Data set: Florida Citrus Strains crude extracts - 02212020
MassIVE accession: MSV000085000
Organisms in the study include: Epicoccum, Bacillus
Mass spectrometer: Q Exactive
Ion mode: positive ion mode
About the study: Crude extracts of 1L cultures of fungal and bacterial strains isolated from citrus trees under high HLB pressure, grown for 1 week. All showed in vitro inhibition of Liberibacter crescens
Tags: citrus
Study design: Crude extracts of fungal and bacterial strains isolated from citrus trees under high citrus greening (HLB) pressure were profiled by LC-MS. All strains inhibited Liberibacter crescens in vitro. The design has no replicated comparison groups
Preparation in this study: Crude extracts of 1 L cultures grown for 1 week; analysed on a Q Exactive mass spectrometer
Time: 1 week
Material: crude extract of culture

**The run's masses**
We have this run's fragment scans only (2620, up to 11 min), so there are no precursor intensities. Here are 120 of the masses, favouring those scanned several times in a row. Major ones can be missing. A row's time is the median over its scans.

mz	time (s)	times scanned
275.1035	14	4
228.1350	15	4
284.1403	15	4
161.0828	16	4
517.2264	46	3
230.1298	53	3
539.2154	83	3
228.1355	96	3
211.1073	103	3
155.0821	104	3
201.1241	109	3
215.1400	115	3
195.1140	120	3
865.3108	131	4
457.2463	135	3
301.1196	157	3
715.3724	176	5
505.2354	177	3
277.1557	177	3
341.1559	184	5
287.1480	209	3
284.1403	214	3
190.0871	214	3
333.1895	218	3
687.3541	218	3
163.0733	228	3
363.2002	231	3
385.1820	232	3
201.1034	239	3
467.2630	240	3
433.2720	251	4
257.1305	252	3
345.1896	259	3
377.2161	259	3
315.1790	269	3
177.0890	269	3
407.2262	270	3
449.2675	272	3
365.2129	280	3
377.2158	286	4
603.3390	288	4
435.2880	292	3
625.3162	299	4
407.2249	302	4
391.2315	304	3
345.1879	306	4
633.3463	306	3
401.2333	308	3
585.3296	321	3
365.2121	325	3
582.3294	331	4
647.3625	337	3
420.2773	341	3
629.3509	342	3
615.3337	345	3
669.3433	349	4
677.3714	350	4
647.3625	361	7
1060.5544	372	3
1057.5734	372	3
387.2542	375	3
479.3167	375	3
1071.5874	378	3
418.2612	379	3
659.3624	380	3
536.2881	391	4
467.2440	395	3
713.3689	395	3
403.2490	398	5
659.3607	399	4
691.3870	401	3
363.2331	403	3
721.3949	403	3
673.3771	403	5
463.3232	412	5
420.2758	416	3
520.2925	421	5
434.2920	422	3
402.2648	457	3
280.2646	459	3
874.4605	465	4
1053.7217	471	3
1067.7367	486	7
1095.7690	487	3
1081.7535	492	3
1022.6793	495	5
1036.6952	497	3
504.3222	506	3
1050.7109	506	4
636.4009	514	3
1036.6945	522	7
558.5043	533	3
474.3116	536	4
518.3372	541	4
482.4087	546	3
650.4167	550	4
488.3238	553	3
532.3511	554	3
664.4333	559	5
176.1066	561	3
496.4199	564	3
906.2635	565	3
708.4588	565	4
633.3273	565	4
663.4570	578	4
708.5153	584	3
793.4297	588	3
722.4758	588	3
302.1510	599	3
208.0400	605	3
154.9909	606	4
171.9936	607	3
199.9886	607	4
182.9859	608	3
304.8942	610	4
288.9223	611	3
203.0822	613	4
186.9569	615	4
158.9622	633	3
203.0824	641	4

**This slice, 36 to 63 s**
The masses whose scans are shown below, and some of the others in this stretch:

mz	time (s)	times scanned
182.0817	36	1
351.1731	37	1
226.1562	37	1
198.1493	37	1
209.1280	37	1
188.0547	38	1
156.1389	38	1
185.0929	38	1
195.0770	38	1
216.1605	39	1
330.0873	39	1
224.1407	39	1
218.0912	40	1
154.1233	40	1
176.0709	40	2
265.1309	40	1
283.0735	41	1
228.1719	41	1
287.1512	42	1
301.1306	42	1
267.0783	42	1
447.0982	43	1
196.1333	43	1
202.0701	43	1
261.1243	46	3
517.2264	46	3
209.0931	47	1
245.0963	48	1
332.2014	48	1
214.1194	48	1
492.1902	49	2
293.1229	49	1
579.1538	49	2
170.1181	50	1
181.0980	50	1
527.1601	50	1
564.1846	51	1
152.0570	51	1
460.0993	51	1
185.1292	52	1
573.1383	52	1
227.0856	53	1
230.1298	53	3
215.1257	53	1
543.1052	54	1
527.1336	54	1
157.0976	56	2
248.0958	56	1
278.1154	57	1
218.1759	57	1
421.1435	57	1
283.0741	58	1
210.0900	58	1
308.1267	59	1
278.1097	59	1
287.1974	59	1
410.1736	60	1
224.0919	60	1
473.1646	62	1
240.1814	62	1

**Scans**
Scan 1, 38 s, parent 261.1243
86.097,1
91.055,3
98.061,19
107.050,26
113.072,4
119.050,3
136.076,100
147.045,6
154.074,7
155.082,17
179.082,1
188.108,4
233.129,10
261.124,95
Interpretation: Neutral formula C14H16N2O3 ([M+H]+); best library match cyclo(tyrosyl-prolyl), SMILES O=C1NC(Cc2ccc(O)cc2)C(=O)N2CCCC12. A positional isomer or stereoisomer could give the same spectrum.

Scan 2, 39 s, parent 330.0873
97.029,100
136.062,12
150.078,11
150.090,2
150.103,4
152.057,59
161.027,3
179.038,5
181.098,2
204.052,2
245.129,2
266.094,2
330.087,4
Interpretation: Small ions: 150.078 C6H8N5+, 136.062 C5H6N5+, 97.029 C5H5O2+. Candidate ion formulas, none certain: C11H16N5O5S+ 0.10.

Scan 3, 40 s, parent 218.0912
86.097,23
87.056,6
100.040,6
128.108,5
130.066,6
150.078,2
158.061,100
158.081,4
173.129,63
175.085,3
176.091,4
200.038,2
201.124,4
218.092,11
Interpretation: Small ions: 130.066 C9H8N+, 100.040 C4H6NO2+, 87.056 C3H7N2O+, 86.097 C5H12N+.

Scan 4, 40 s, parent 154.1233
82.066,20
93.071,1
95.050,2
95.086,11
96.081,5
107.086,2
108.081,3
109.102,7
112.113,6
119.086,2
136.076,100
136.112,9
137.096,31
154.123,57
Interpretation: Neutral losses: NH3 to 137.096. The ion is C9H16NO+.

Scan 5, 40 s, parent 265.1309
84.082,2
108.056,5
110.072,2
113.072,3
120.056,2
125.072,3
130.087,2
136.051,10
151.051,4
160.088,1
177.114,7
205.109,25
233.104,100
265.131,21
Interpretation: Neutral losses: CH4O to 233.104, C2H4O2 to 205.109. C12H17N4O3+; most likely C12H16N4O3 as [M+H]+. No structure assigned.
Candidates for C12H16N4O3 [M+H]+, with the chance of each:
COC(=O)C1(Cc2ccc(N)nn2)CCCNC1=O 0.10
none of these 0.90

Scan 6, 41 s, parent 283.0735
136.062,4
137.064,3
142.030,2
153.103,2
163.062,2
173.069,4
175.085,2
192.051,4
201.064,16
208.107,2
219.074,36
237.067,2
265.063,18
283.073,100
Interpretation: Neutral losses: H2O to 265.063. Ion formula probably C10H16N2NaO4S+.

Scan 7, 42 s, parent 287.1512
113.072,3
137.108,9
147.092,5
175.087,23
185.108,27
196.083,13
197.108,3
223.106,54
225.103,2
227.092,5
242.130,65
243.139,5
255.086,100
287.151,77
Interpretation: Neutral losses: CH3NO to 242.130. Small ions: 137.108 C8H13N2+.

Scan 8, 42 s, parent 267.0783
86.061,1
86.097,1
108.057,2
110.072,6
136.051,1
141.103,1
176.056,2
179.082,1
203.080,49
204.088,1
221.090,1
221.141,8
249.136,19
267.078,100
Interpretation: [M+Na]+ of C10H16N2O3S; a weak lead is Cyclo(L-Pro-OMet), C[S+]([O-])CCC1NC(=O)C2CCCN2C1=O or something close to it. Class: Carboxylic acids and derivatives. Another ion of the same compound would help confirm this.

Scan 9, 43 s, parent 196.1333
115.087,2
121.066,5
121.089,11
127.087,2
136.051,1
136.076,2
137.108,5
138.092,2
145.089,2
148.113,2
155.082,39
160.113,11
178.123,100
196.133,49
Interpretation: Neutral losses: H2O to 178.123, 2 H2O to 160.113. Ion formula probably C11H18NO2+.

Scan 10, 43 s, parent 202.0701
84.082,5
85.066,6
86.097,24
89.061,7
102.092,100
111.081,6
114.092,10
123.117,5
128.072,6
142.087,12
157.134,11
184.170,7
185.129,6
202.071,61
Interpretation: Small ions: 142.087 C7H12NO2+, 128.072 C6H10NO2+, 114.092 C6H12NO+, 102.092 C5H12NO+, 89.061 C4H9O2+. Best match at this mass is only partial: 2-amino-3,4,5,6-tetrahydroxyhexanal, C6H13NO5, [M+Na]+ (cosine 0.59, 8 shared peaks).

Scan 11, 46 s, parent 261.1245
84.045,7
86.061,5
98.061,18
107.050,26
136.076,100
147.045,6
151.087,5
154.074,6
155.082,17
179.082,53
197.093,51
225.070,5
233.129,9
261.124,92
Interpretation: [M+H]+ of C14H16N2O3: cyclo(tyrosyl-prolyl), O=C1NC(Cc2ccc(O)cc2)C(=O)N2CCCC12, or an isomer much like it. Class: Carboxylic acids and derivatives.
Candidates for C14H16N2O3 [M+H]+, with the chance of each:
cyclo(tyrosyl-prolyl), O=C1NC(Cc2ccc(O)cc2)C(=O)N2CCCC12 0.43
O=C1NC2CCCN(C2=O)C1Cc1ccc(O)cc1 0.05
none of these 0.52

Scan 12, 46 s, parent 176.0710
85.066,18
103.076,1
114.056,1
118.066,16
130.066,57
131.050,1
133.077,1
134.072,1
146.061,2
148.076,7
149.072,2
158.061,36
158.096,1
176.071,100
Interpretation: C10H10NO2+; most likely C10H9NO2 as [M+H]+. No structure assigned.

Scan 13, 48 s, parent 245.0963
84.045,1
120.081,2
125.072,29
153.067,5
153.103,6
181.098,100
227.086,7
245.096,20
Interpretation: The ion is C10H17N2O3S+. Class: Carboxylic acids and derivatives.

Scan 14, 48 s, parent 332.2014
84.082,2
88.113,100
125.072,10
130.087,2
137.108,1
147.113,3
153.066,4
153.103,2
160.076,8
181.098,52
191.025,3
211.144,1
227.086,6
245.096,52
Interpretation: Small ions: 125.072 C6H9N2O+, 88.113 C5H14N+. Candidate ion formulas, none certain: C15H30N3O3S+ 0.69. Top candidate: [M+H]+ of C15H29N3O3S.

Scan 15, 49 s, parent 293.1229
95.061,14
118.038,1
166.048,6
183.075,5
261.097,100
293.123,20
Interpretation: Neutral losses: CH4O to 261.097. C11H18N4NaO4+; most likely C11H18N4O4 as [M+Na]+. No structure assigned.
Candidates for C11H18N4O4 [M+Na]+, with the chance of each:
Morinidazole (R enantiomer), Cc1ncc([N+](=O)[O-])n1CC(O)CN1CCOCC1 0.13
none of these 0.87

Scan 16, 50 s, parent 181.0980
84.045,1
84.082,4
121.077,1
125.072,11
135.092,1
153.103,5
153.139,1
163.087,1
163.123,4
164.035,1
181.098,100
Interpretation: The ion is C9H13N2O2+. May be an in-source fragment.

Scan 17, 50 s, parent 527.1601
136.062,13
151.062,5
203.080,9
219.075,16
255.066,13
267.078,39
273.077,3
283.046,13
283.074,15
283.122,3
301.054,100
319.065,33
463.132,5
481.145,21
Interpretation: Small ions: 151.062 C6H7N4O+, 136.062 C5H6N5+.

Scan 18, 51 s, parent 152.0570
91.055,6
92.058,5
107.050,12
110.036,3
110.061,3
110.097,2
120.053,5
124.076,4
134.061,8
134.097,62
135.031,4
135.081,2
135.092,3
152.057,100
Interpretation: Ion formula probably C5H6N5O+. The call may need more than this one scan.

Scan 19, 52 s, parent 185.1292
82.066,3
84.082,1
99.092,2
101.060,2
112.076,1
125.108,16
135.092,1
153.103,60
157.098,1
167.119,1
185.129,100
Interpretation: The ion is C9H17N2O2+.

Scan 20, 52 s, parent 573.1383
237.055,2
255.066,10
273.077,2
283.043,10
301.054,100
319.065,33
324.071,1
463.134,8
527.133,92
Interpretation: Neutral losses: CH2O2 to 527.133. Candidate ion formulas, none certain: C27H29N2O8S2+ 0.45.

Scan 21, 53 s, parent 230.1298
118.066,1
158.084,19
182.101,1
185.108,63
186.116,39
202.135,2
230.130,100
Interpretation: C13H16N3O+; most likely C13H15N3O as [M+H]+. No structure assigned.

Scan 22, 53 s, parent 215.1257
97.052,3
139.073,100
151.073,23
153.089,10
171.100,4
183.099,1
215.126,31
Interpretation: [M+H]+ of C7H14N6O2; a weak lead is 2-N,4-N-bis(methoxymethyl)-1,3,5-triazine-2,4,6-triamine, COCNc1nc(N)nc(NCOC)n1 or something close to it.

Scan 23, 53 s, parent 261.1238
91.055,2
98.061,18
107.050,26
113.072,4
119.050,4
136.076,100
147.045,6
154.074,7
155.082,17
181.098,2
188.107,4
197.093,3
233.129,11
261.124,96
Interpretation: Tentative: cyclo(tyrosyl-prolyl) (C14H16N2O3, [M+H]+), O=C1NC(Cc2ccc(O)cc2)C(=O)N2CCCC12, or a close isomer. Class: Organic acids and derivatives / Carboxylic acids and derivatives.

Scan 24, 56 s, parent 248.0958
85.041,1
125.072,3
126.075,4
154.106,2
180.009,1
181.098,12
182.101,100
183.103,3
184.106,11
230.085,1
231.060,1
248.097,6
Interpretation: Candidate ion formulas, none certain: C10H18NO4S+ 0.58. Top candidate: [M+H]+ of C10H17NO4S.

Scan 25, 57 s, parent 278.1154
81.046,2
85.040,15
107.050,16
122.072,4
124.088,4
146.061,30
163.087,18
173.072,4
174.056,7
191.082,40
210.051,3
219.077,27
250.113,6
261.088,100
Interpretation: Neutral losses: NH3 to 261.088. C13H16N3O4+; most likely C13H15N3O4 as [M+H]+. No structure assigned.
Candidates for C13H15N3O4 [M+H]+, with the chance of each:
NC(=O)CC1NC(=O)C(Cc2ccc(O)cc2)NC1=O (in silico) 0.18
none of these 0.82

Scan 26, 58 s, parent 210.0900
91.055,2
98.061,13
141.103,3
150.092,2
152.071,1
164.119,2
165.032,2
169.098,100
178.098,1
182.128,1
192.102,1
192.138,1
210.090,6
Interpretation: Small ions: 98.061 C5H8NO+.

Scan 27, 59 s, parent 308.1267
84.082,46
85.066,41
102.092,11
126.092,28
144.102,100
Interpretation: Ion formula probably C14H23KNO4+. Another ion of the same compound would help confirm this.

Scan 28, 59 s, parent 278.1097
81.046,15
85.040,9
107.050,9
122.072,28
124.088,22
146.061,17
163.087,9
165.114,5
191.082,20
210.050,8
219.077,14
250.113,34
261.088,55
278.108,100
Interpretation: Small ions: 165.114 C8H13N4+, 124.088 C6H10N3+, 107.050 C7H7O+, 85.040 C3H5N2O+, 81.046 C4H5N2+.

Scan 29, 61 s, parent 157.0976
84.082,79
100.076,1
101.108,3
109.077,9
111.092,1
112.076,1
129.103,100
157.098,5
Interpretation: C7H13N2O2+; most likely C7H12N2O2 as [M+H]+. No structure assigned.

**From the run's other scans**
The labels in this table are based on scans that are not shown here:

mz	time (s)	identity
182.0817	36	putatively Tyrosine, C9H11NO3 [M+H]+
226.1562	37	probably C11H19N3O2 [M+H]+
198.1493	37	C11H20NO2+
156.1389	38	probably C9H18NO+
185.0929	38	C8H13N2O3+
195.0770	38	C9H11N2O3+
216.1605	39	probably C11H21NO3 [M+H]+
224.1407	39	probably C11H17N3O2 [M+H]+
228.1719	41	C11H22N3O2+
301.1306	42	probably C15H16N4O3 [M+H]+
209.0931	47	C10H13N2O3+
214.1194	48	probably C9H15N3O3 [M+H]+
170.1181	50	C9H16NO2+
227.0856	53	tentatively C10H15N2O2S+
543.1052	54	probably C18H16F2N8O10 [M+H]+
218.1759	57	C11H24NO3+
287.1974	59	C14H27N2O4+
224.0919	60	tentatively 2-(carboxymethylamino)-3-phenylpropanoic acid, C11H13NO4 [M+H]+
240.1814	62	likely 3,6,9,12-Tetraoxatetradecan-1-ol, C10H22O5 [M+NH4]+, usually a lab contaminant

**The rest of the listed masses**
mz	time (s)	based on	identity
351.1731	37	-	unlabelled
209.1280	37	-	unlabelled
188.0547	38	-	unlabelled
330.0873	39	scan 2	unlabelled
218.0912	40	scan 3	unlabelled
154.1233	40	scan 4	probably C9H16NO+
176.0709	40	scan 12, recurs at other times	probably C10H9NO2 [M+H]+ (perhaps background, or a peak's tail)
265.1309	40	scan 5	probably C12H16N4O3 [M+H]+
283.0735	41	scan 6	tentatively C10H16N2NaO4S+
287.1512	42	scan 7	unlabelled
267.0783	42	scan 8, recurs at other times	tentatively Cyclo(L-Pro-OMet) or an isomer, C10H16N2O3S [M+Na]+ (perhaps background, or a peak's tail)
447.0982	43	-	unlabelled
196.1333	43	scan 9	tentatively C11H18NO2+
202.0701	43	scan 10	unlabelled
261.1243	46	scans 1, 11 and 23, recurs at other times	putatively cyclo(tyrosyl-prolyl), C14H16N2O3 [M+H]+ (perhaps background, or a peak's tail)
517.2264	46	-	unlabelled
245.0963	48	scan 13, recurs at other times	C10H17N2O3S+ (perhaps background, or a peak's tail)
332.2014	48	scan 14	unlabelled
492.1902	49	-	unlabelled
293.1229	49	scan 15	probably C11H18N4O4 [M+Na]+
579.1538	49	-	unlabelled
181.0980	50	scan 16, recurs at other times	C9H13N2O2+ (perhaps background, or a peak's tail)
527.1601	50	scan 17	unlabelled
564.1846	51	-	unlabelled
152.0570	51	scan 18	tentatively C5H6N5O+
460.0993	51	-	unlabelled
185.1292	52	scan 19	C9H17N2O2+
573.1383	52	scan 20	unlabelled
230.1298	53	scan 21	probably C13H15N3O [M+H]+
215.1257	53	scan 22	tentatively 2-N,4-N-bis(methoxymethyl)-1,3,5-triazine-2,4,6-triamine or an isomer, C7H14N6O2 [M+H]+, usually a lab contaminant
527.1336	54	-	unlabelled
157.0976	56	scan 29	probably C7H12N2O2 [M+H]+
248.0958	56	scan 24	unlabelled
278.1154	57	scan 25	probably C13H15N3O4 [M+H]+
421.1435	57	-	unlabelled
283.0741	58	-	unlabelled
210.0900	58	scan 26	unlabelled
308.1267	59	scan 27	tentatively C14H23KNO4+
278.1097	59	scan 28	unlabelled
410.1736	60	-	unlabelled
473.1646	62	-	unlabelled